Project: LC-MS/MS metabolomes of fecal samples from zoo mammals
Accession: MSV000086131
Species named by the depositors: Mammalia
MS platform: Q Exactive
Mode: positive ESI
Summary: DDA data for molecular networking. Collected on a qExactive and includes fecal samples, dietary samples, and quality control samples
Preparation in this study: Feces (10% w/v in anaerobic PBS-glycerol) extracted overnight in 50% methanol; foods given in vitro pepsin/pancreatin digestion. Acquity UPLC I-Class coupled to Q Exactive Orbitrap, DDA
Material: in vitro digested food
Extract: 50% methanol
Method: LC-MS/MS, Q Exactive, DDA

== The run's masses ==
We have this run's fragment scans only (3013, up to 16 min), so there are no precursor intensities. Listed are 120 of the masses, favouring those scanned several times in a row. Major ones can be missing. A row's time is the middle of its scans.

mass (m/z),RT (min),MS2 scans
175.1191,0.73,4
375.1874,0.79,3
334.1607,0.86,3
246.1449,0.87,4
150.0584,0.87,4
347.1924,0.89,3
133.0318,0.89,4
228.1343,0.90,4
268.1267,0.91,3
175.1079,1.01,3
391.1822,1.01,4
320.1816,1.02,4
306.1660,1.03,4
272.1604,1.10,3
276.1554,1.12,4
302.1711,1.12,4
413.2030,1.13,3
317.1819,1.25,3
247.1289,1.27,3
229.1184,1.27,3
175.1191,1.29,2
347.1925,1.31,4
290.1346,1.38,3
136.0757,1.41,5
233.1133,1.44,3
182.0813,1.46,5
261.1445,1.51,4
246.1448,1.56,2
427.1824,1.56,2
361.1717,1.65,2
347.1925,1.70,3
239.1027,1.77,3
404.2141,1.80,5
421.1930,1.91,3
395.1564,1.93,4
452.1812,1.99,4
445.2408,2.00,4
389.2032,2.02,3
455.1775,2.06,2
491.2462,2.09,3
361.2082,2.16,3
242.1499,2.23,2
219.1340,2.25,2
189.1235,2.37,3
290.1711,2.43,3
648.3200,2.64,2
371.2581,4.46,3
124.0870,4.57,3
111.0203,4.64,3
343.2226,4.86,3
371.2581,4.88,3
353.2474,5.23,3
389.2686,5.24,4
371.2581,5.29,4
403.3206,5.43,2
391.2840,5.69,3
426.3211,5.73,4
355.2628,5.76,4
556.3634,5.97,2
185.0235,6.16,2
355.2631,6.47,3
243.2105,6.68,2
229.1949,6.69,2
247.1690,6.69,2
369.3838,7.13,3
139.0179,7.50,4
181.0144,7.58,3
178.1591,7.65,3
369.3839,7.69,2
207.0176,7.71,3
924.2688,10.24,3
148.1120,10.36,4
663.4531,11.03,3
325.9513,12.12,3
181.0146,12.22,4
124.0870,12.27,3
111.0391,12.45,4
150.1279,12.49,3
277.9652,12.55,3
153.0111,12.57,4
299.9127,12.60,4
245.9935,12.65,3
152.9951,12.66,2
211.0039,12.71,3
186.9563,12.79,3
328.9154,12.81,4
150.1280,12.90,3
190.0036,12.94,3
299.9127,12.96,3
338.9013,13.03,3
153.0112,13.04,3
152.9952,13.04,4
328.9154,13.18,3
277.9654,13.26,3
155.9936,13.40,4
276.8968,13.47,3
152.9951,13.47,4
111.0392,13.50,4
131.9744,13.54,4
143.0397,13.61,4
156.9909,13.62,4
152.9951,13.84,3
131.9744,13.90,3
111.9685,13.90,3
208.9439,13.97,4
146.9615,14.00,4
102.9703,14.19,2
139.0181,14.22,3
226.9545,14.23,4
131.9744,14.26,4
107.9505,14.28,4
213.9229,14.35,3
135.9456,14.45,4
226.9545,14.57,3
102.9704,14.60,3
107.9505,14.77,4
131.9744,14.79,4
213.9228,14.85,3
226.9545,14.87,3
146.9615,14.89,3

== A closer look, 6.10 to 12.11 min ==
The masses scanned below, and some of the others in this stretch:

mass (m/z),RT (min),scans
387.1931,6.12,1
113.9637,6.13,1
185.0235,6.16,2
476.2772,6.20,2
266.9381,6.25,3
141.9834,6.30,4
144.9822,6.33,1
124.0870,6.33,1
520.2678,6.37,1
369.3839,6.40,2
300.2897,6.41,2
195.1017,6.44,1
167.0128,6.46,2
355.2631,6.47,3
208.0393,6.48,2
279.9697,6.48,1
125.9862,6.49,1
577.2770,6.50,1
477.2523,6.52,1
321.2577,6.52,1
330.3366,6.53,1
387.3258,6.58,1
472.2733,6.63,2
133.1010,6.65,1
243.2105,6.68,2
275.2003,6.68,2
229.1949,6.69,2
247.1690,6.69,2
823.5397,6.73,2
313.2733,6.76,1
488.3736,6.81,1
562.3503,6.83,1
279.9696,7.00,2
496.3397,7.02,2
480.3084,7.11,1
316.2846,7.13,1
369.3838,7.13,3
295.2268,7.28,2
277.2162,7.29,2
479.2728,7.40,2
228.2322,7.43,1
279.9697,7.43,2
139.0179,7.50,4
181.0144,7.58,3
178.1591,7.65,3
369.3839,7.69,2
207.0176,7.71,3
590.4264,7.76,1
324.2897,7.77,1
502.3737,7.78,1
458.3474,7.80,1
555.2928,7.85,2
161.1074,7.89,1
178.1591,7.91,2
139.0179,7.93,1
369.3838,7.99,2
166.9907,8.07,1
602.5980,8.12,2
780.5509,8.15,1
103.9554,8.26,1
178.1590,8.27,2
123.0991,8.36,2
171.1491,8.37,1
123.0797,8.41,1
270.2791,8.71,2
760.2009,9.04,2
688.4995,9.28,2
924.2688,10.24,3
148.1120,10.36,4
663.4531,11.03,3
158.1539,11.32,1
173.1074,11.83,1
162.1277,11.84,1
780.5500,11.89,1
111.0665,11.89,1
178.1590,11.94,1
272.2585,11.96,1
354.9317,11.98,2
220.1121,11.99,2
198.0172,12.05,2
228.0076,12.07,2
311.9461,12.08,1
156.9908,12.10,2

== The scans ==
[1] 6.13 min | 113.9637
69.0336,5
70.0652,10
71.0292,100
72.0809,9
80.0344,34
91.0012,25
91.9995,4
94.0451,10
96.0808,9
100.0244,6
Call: No confident match or formula.

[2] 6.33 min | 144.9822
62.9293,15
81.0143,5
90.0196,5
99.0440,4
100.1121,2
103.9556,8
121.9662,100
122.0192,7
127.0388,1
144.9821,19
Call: Likely inorganic or metal-containing ion. Estimated probability 0.80.

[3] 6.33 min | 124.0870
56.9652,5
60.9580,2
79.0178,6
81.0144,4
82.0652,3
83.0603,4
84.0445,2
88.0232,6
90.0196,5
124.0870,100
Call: Fragments with one fitting formula: 83.0603 C4H7N2+, 82.0652 C5H8N+.

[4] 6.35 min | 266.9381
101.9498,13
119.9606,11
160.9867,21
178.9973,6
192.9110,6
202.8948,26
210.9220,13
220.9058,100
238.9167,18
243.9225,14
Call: Likely inorganic or metal-containing ion. Estimated probability 0.80.

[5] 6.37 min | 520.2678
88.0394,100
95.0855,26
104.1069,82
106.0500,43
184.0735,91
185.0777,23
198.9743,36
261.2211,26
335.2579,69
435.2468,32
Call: Tentatively the lipid LPS 18:3 (C24H42NO9P, [M+H]+). Estimated probability 0.55.
Fragment ions: 335.2579 C21H35O3+; 261.2211 C18H29O+; 184.0735 C5H15NO4P+; 106.0500 C3H8NO3+; 104.1069 C5H14NO+; 95.0855 C7H11+; 88.0394 C3H6NO2+

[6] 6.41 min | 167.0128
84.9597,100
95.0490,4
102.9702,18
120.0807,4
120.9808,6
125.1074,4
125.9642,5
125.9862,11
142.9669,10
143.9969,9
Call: Likely inorganic or metal-containing ion. Estimated probability 0.80.

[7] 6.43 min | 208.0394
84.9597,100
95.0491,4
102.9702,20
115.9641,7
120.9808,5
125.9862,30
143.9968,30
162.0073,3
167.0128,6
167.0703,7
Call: Likely inorganic or metal-containing ion. Estimated probability 0.80.

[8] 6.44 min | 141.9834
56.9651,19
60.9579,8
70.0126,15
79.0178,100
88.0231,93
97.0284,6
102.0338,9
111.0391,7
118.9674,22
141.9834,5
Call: Likely inorganic or metal-containing ion. This scan alone may not settle the call. Estimated probability 0.78.

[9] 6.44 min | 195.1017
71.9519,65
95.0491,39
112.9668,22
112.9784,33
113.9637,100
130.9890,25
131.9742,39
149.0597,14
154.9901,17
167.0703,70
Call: Composition C11H15O3+; not identified further. Much of the strong signal is not assigned to this ion.

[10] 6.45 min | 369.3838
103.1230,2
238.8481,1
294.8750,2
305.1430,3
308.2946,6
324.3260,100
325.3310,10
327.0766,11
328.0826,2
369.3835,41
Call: Likely formula C23H48N2O ([M+H]+, ion C23H49N2O+). This scan alone may not settle the call. Estimated probability 0.83.
Structure candidates for C23H48N2O [M+H]+, most likely first: Stearamidopropyl dimethylamine, CCCCCCCCCCCCCCCCCC(=O)NCCCN(C)C 0.37; N-[3-(dimethylamino)propyl]-16-methylheptadecanamide, CC(C)CCCCCCCCCCCCCCC(=O)NCCCN(C)C 0.18; other 0.45
Fragment ions: 369.3835 C23H49N2O+ precursor; 324.3260 C21H42NO+ (C2H7N lost)

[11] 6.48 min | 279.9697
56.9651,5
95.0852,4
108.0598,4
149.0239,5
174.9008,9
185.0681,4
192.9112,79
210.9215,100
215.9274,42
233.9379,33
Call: Likely inorganic or metal-containing ion. Estimated probability 0.80.

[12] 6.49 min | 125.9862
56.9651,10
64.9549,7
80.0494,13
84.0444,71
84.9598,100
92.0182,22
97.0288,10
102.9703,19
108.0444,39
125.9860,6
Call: Likely inorganic or metal-containing ion. This scan alone may not settle the call. Estimated probability 0.78.

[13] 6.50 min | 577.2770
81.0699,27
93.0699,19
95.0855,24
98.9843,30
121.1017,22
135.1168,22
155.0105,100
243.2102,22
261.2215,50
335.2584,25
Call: Tentative composition C27H46O11P+. Estimated probability 0.78.
Fragment ions: 335.2584 C21H35O3+; 261.2215 C18H29O+; 243.2102 C18H27+; 155.0105 C3H8O5P+; 135.1168 C10H15+; 121.1017 C9H13+; 98.9843 H4O4P+; 95.0855 C7H11+; 93.0699 C7H9+; 81.0699 C6H9+

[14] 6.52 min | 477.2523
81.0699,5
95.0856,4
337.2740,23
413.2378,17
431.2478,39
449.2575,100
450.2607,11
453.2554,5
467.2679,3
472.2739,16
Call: Losses from the precursor: CO to 449.2575, CH2O2 to 431.2478. Tentative formulas, best first: C23H43O6P2+ 0.37.

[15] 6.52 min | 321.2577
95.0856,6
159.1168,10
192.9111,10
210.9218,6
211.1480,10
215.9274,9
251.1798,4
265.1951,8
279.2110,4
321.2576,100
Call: Tentative composition C24H33+. This spectrum alone may not be enough to confirm it. Estimated probability 0.71.
Structure candidates for C24H36O2 [M+H-2H2O]+, most likely first: CC12CCC(O)CC1=CC(O)C1C2CCC2(C)C(C3=CCCC3)CCC12 0.23; CC#CC(C)(O)C1CCC2C3CC=C4CC(O)CCC4(C)C3CCC21C 0.05; CC12CCC(C3=CCCC3)CC1=CC(O)C1C2CCC2(C)C(O)CCC12 0.05; other 0.67
Fragment ions: 321.2576 C24H33+ precursor; 279.2110 C21H27+ (C3H6 lost); 265.1951 C20H25+ (C4H8 lost); 251.1798 C19H23+ (C5H10 lost); 211.1480 C16H19+; 159.1168 C12H15+; 95.0856 C7H11+

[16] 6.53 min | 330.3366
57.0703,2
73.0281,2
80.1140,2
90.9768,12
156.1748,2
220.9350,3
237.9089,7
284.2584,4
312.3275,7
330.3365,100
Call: Composition C20H44NO2+; not identified further.

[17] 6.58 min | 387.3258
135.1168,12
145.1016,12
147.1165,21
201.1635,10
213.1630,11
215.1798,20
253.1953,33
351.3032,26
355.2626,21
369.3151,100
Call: Composition C26H43O2+; not identified further. Estimated probability 0.96.
Fragment ions: 369.3151 C26H41O+ (H2O lost); 215.1798 C16H23+; 213.1630 C16H21+; 201.1635 C15H21+; 147.1165 C11H15+; 145.1016 C11H13+; 135.1168 C10H15+

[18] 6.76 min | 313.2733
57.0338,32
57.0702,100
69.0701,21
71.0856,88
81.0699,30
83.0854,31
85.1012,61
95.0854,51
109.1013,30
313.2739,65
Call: Composition C19H37O3+; not identified further. Estimated probability 1.00. Likely class: Glycerolipids. May be an in-source fragment.
Fragment ions: 313.2739 C19H37O3+ precursor; 109.1013 C8H13+; 95.0854 C7H11+; 85.1012 C6H13+; 83.0854 C6H11+; 81.0699 C6H9+; 71.0856 C5H11+; 69.0701 C5H9+; 57.0702 C4H9+; 57.0338 C3H5O+

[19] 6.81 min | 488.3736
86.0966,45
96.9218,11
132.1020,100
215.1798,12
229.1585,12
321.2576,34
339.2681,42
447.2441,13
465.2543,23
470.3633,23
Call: Composition C30H50NO4+; not identified further. Estimated probability 1.00.
Fragment ions: 470.3633 C30H48NO3+ (H2O lost); 339.2681 C24H35O+; 229.1585 C16H21O+; 215.1798 C16H23+; 132.1020 C6H14NO2+; 86.0966 C5H12N+

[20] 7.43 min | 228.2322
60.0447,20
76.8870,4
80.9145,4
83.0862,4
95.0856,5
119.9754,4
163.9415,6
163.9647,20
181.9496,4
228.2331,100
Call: Likely formula C14H29NO ([M+H]+, ion C14H30NO+).

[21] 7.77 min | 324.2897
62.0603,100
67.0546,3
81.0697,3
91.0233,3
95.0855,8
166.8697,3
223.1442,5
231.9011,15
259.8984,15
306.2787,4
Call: [M+H]+ of NAE 18:2, C20H37NO2 (rule-based lipid annotation).
Fragment ions: 95.0855 C7H11+; 62.0603 C2H8NO+

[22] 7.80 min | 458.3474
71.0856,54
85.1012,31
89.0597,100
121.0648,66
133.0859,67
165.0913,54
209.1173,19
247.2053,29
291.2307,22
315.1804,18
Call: Composition C25H48NO6+; not identified further. Estimated probability 1.00.
Fragment ions: 315.1804 C16H27O6+; 247.2053 C17H27O+; 209.1173 C12H17O3+; 165.0913 C10H13O2+; 121.0648 C8H9O+; 85.1012 C6H13+; 71.0856 C5H11+

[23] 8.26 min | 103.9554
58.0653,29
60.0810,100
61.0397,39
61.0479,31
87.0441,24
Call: Not annotated.

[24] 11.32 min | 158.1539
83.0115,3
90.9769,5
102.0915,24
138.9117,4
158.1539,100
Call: Likely formula C9H19NO ([M+H]+, ion C9H20NO+). Estimated probability 0.93.
Fragment ions: 158.1539 C9H20NO+ precursor; 102.0915 C5H12NO+ (C4H8 lost)

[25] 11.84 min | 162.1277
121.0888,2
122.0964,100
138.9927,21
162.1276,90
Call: Composition C11H16N+; not identified further. Estimated probability 0.98.
Fragment ions: 162.1276 C11H16N+ precursor; 122.0964 C8H12N+ (C3H4 lost)

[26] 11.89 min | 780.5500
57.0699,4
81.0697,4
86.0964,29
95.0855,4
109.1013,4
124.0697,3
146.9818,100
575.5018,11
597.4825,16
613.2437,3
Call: Likely formula C42H80NO8P ([M+Na]+, ion C42H80NNaO8P+). Estimated probability 0.81.
Fragment ions: 146.9818 C2H5NaO4P+; 109.1013 C8H13+; 86.0964 C5H12N+

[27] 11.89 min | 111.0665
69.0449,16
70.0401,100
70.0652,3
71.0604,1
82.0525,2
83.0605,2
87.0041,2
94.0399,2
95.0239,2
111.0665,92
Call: Composition C4H7N4+; not identified further. Estimated probability 0.99.
Fragment ions: 111.0665 C4H7N4+ precursor; 69.0449 C3H5N2+ (CH2N2 lost)

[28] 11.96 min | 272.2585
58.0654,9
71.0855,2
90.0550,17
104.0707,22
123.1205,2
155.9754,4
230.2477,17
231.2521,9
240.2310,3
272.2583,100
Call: Likely formula C16H33NO2 ([M+H]+, ion C16H34NO2+). Estimated probability 0.97.
Structure candidates, most likely first: 2-(Dodecyldimethylammonio)acetate, CCCCCCCCCCCC[N+](C)(C)CC(=O)[O-] as [M+H]+ 0.41; Dodecyl methacrylate, C=C(C)C(=O)OCCCCCCCCCCCC as [M+NH4]+ 0.06; tridecyl 3-aminopropanoate, CCCCCCCCCCCCCOC(=O)CCN as [M+H]+ 0.04; other 0.49
Fragment ions: 272.2583 C16H34NO2+ precursor; 230.2477 C14H32NO+ (C2H2O lost); 104.0707 C4H10NO2+; 90.0550 C3H8NO2+; 71.0855 C5H11+; 58.0654 C3H8N+

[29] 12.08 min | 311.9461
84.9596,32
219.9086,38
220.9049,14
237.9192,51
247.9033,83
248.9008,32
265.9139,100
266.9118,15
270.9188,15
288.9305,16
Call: Likely inorganic or metal-containing ion. Estimated probability 0.80.

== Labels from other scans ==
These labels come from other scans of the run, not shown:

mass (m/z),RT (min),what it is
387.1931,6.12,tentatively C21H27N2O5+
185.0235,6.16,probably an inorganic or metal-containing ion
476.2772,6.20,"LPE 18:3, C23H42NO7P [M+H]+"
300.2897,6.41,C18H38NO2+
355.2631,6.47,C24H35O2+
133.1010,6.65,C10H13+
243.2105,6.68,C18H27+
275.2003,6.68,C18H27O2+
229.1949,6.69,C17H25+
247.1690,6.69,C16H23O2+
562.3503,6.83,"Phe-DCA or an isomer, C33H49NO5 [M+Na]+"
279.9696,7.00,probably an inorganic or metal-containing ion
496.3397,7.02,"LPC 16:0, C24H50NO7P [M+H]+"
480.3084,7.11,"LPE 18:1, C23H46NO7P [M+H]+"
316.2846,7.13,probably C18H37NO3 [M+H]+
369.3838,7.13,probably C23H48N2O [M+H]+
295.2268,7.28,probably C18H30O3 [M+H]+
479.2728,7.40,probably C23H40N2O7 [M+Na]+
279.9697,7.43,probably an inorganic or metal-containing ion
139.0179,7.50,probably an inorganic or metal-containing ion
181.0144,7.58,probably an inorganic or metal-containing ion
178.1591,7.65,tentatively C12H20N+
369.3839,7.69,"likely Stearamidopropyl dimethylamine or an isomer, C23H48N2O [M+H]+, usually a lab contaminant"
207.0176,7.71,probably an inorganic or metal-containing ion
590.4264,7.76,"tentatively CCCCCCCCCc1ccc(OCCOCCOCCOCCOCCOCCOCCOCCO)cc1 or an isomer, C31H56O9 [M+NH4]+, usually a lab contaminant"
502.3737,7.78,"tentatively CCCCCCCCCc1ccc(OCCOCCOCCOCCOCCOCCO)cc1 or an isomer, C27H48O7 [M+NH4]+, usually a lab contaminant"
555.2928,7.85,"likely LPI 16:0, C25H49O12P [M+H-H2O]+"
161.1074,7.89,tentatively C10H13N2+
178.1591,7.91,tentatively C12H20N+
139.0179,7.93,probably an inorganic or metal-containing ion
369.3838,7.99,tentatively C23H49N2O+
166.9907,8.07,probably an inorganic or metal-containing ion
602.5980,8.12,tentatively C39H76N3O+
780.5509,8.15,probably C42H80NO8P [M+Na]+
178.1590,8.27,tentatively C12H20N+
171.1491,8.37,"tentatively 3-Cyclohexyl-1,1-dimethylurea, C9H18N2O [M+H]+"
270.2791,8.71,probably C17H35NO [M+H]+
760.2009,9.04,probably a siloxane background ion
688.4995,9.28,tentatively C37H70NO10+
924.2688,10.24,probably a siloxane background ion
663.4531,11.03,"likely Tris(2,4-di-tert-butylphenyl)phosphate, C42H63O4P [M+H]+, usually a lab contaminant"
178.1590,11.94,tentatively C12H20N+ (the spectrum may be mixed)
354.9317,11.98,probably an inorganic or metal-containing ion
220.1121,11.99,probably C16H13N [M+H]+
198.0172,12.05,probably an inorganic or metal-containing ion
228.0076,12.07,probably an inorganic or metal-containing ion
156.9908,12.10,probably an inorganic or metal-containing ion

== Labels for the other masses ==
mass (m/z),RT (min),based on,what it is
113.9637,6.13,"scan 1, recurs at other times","unknown (perhaps background, or a peak's tail)"
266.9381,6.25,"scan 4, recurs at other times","probably an inorganic or metal-containing ion (perhaps background, or a peak's tail)"
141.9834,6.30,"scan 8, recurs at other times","probably an inorganic or metal-containing ion (perhaps background, or a peak's tail)"
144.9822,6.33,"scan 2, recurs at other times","probably an inorganic or metal-containing ion (perhaps background, or a peak's tail)"
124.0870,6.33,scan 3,unknown
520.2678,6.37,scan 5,"tentatively LPS 18:3, C24H42NO9P [M+H]+"
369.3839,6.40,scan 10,probably C23H48N2O [M+H]+
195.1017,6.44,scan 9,probably C11H15O3+ (the spectrum may be mixed)
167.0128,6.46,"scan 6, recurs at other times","probably an inorganic or metal-containing ion (perhaps background, or a peak's tail)"
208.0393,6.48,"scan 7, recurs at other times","probably an inorganic or metal-containing ion (perhaps background, or a peak's tail)"
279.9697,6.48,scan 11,probably an inorganic or metal-containing ion
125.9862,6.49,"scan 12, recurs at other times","probably an inorganic or metal-containing ion (perhaps background, or a peak's tail)"
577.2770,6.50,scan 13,tentatively C27H46O11P+
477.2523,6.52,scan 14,unknown
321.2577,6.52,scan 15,tentatively C24H33+
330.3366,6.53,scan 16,probably C20H44NO2+
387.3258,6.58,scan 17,C26H43O2+
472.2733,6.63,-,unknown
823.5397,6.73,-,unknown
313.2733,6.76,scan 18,C19H37O3+
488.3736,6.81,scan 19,C30H50NO4+
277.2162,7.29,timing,probably [M+H-H2O]+ of the molecule that gives 295.2268 (C18H30O3)
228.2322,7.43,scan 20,probably C14H29NO [M+H]+
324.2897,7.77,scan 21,"NAE 18:2, C20H37NO2 [M+H]+"
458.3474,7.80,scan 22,C25H48NO6+
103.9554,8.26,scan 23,unknown
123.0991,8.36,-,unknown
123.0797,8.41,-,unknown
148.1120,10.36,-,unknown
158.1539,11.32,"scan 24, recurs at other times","probably C9H19NO [M+H]+ (perhaps background, or a peak's tail)"
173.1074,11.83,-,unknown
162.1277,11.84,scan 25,C11H16N+
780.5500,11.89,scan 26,probably C42H80NO8P [M+Na]+
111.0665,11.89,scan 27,C4H7N4+
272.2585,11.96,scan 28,probably C16H33NO2 [M+H]+
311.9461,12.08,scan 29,probably an inorganic or metal-containing ion

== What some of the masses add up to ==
- At 7.28 min, 2 masses probably come from one molecule, C18H30O3: 295.2268 [M+H]+ and 277.2162 [M+H-H2O]+.